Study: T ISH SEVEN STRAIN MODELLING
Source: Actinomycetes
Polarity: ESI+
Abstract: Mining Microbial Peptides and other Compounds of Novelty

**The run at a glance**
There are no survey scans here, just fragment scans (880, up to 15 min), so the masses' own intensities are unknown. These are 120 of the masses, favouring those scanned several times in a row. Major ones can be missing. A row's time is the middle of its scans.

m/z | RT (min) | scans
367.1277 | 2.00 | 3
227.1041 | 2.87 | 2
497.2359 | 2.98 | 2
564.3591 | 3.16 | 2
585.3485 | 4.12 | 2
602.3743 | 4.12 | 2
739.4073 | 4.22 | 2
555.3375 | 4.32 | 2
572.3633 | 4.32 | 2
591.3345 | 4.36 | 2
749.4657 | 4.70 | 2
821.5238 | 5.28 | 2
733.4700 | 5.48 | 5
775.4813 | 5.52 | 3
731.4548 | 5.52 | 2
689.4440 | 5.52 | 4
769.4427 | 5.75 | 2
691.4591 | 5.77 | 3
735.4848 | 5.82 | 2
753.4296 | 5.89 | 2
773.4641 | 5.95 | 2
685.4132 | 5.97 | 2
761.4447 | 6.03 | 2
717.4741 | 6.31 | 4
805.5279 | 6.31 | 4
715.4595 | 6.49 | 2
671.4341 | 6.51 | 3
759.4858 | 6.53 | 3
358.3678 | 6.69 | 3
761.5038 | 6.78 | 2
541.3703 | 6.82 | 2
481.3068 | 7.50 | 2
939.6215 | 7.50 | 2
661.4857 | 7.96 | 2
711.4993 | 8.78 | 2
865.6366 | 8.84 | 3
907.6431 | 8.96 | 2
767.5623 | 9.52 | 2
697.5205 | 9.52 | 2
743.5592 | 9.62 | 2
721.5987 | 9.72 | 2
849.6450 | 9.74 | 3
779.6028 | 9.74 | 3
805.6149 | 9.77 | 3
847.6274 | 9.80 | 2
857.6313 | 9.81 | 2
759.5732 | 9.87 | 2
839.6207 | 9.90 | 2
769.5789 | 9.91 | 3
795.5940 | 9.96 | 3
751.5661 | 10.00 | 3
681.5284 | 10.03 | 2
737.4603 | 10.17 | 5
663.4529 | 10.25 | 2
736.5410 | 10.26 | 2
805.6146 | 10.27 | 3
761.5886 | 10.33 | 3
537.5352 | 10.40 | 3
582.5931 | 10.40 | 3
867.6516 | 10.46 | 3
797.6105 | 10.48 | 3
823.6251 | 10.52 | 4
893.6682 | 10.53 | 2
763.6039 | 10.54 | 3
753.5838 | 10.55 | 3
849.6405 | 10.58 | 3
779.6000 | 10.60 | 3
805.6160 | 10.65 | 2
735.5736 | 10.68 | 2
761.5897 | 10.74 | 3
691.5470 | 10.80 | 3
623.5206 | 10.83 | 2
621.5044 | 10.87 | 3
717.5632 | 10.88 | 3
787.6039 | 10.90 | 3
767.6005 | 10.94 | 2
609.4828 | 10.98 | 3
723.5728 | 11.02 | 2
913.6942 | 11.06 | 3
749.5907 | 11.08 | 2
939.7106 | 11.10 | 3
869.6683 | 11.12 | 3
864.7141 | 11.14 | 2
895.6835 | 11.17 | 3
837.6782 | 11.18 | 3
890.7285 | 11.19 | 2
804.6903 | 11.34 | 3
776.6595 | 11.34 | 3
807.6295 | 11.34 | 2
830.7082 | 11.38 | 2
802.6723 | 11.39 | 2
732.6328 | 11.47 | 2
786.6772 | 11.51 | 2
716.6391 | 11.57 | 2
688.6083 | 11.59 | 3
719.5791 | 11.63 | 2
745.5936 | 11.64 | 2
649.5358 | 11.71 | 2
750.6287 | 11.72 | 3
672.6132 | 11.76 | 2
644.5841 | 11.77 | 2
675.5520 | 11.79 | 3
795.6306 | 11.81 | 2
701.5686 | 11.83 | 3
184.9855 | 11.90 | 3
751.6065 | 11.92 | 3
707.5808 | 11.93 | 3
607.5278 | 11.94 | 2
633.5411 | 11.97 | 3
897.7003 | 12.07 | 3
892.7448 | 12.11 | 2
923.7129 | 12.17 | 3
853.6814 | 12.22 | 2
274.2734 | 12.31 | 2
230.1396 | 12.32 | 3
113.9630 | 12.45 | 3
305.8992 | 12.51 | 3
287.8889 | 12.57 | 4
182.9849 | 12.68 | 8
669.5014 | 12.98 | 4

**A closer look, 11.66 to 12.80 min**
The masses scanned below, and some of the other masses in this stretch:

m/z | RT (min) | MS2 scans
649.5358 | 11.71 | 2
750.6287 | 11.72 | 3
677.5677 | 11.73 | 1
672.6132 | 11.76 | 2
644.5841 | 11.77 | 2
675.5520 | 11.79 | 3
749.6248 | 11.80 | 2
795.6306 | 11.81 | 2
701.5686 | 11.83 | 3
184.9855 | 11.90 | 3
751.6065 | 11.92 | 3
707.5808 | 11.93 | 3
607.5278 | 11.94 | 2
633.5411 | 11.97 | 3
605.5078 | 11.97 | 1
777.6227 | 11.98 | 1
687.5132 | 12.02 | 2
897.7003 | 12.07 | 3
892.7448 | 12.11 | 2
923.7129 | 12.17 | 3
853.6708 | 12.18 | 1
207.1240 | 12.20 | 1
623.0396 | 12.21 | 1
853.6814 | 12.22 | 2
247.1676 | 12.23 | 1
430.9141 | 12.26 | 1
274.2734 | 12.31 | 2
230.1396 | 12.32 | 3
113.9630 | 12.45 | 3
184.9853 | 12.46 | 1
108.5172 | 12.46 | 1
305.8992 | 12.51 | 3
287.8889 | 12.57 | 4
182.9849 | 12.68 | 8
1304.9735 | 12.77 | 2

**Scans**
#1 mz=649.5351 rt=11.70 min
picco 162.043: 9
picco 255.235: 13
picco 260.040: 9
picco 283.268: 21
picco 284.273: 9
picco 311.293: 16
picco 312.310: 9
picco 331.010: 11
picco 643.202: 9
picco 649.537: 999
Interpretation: Composition C38H74NaO6+; not identified further. Another ion of the same compound would help confirm this.

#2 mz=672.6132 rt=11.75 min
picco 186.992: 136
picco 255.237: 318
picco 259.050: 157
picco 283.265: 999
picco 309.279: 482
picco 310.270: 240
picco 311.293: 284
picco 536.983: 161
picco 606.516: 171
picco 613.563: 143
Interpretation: Best ion formula, uncertain: C40H82NO6+.

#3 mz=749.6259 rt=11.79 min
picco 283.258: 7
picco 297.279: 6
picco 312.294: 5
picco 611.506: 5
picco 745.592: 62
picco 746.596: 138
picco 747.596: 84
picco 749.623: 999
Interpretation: Composition C44H86NaO7+; not identified further. Another ion of the same compound would help confirm this.

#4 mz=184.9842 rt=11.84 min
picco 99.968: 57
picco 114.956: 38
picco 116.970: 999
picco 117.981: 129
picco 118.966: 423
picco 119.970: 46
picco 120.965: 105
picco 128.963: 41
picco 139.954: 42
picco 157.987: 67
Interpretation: Reads as inorganic or metal-containing ion.

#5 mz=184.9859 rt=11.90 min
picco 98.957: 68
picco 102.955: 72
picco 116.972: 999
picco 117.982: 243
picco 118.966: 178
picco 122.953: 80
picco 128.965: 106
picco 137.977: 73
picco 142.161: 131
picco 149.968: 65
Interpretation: Reads as inorganic or metal-containing ion.

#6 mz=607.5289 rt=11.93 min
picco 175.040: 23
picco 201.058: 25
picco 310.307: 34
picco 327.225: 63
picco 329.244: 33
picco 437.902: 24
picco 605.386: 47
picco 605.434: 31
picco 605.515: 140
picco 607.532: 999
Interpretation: Best ion formula, uncertain: C38H71O5+.

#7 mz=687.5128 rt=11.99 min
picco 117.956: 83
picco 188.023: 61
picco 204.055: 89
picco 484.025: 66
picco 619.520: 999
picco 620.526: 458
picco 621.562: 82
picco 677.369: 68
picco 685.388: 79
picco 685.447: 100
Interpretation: Reads as inorganic or metal-containing ion. A better scan would help confirm this.

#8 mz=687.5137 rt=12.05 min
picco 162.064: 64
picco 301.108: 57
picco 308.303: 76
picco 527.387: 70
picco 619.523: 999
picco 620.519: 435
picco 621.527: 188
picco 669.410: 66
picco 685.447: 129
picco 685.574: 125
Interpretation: Reads as inorganic or metal-containing ion. A better scan would help confirm this.

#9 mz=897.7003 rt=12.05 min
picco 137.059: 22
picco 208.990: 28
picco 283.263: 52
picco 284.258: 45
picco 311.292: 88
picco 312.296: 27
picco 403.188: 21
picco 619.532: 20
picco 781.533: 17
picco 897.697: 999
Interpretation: [M+Na]+ of C50H98O11; a weak lead is CCCCCCCCCCCCCCCCCC(=O)OCCOCCOCCOCCOCCOCCOCCOCCOC(=O)CCCCCCCCCCCCCCC or something close to it. Class: Glycerolipids. Another ion of the same compound would help confirm this.
Peak formulas, by exact mass: 137.059 = C8H9O2+ | 283.263 = C18H35O2+ | 311.292 = C20H39O2+ | 897.697 = C50H98NaO11+ (precursor)

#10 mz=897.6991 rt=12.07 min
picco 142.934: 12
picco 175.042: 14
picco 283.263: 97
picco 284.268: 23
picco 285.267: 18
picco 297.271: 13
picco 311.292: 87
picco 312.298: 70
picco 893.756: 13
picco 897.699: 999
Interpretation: Composition C50H98NaO11+; not identified further. Another ion of the same compound would help confirm this.

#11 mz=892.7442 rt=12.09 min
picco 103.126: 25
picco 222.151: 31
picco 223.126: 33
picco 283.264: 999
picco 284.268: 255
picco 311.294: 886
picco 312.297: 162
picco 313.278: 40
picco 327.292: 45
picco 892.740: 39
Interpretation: Appears at about the same time as scan 9, and the two masses fit one molecule, C50H98O11, as [M+Na]+ there and [M+NH4]+ here. [M+NH4]+ of C50H98O11; probably CCCCCCCCCCCCCCCCCC(=O)OCCOCCOCCOCCOCCOCCOCCOCCOC(=O)CCCCCCCCCCCCCCC or a near isomer. Class: Glycerolipids.
Peak formulas, by exact mass: 283.264 = C18H35O2+ | 311.294 = C20H39O2+ | 892.740 = C50H102NO11+ (precursor)

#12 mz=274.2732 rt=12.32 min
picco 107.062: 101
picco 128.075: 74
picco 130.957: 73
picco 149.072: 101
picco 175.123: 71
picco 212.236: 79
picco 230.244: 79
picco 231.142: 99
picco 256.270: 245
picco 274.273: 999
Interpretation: Best ion formula, uncertain: C16H36NO2+. A better scan would help confirm this.

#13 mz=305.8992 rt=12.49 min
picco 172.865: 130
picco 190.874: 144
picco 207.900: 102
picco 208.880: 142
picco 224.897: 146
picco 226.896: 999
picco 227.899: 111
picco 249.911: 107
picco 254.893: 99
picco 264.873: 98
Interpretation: Reads as inorganic or metal-containing ion. A better scan would help confirm this.

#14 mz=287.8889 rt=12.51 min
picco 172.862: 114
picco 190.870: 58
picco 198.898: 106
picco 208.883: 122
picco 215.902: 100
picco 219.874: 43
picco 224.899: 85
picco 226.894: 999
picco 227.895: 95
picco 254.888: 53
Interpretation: Reads as inorganic or metal-containing ion.

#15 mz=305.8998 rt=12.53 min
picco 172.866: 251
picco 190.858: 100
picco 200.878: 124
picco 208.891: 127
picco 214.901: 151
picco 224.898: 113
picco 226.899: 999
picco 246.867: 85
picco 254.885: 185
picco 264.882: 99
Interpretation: Reads as inorganic or metal-containing ion. A better scan would help confirm this.

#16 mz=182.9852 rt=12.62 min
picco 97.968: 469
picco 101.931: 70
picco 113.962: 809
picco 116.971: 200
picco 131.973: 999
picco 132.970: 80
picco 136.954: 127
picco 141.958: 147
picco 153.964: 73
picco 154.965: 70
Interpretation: Reads as inorganic or metal-containing ion.

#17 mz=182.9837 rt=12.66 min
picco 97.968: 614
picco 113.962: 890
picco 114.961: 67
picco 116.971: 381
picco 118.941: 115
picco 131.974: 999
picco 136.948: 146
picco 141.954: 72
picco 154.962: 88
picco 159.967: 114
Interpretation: Reads as inorganic or metal-containing ion.

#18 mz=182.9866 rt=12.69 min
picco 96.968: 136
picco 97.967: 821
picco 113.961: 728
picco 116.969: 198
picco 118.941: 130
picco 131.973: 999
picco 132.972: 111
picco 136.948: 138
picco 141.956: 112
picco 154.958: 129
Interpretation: Reads as inorganic or metal-containing ion. A better scan would help confirm this.

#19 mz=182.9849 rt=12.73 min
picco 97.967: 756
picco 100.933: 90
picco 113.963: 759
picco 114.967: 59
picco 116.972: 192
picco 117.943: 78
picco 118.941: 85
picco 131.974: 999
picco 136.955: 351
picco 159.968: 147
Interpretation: Reads as inorganic or metal-containing ion.

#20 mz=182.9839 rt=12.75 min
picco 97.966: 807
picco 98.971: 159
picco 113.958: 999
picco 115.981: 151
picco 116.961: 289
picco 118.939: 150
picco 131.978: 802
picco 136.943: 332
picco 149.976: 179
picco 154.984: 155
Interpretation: Reads as inorganic or metal-containing ion. A better scan would help confirm this.

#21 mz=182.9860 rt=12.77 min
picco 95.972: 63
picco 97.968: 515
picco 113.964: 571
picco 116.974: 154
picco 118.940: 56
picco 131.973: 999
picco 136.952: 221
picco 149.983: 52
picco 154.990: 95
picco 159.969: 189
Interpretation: Reads as inorganic or metal-containing ion.

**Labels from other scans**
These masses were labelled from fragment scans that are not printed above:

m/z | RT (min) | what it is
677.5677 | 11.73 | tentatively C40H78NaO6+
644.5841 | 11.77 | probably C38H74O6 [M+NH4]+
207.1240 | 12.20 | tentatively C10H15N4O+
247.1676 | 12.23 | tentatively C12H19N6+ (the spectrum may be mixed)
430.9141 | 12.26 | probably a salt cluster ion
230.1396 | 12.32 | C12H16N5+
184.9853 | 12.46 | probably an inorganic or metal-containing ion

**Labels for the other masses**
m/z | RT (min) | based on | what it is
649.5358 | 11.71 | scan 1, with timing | probably [M+Na]+ of the molecule that gives 644.5841 (C38H74O6)
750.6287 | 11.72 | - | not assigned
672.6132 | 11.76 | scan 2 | tentatively C40H82NO6+
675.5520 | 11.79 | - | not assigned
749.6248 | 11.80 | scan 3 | probably C44H86NaO7+
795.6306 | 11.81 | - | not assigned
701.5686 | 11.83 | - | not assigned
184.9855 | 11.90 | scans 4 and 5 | probably an inorganic or metal-containing ion
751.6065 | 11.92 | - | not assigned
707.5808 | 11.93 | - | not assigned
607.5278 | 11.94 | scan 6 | tentatively C38H71O5+
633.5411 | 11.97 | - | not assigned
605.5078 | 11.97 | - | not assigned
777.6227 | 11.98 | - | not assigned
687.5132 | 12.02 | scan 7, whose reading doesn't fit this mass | not assigned
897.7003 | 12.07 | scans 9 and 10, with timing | probably [M+Na]+ of the molecule that gives 892.7448 (C50H98O11), usually a lab contaminant
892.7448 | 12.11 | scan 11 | likely CCCCCCCCCCCCCCCCCC(=O)OCCOCCOCCOCCOCCOCCOCCOCCOC(=O)CCCCCCCCCCCCCCC or an isomer, C50H98O11 [M+NH4]+, usually a lab contaminant
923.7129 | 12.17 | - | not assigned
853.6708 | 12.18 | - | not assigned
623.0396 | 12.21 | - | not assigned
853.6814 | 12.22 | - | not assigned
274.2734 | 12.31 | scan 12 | tentatively C16H36NO2+
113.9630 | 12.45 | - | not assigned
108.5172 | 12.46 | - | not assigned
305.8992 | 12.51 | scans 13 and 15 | probably an inorganic or metal-containing ion
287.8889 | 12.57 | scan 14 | probably an inorganic or metal-containing ion
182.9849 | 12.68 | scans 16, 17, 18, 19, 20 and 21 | probably an inorganic or metal-containing ion
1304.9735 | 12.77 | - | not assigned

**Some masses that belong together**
- At 11.77 min, 2 masses probably come from one molecule, C38H74O6: 644.5841 [M+NH4]+ and 649.5358 [M+Na]+.
- At 12.11 min, 2 masses probably come from one molecule, likely CCCCCCCCCCCCCCCCCC(=O)OCCOCCOCCOCCOCCOCCOCCOCCOC(=O)CCCCCCCCCCCCCCC or an isomer (C50H98O11), usually a lab contaminant: 892.7448 [M+NH4]+ and 897.7003 [M+Na]+.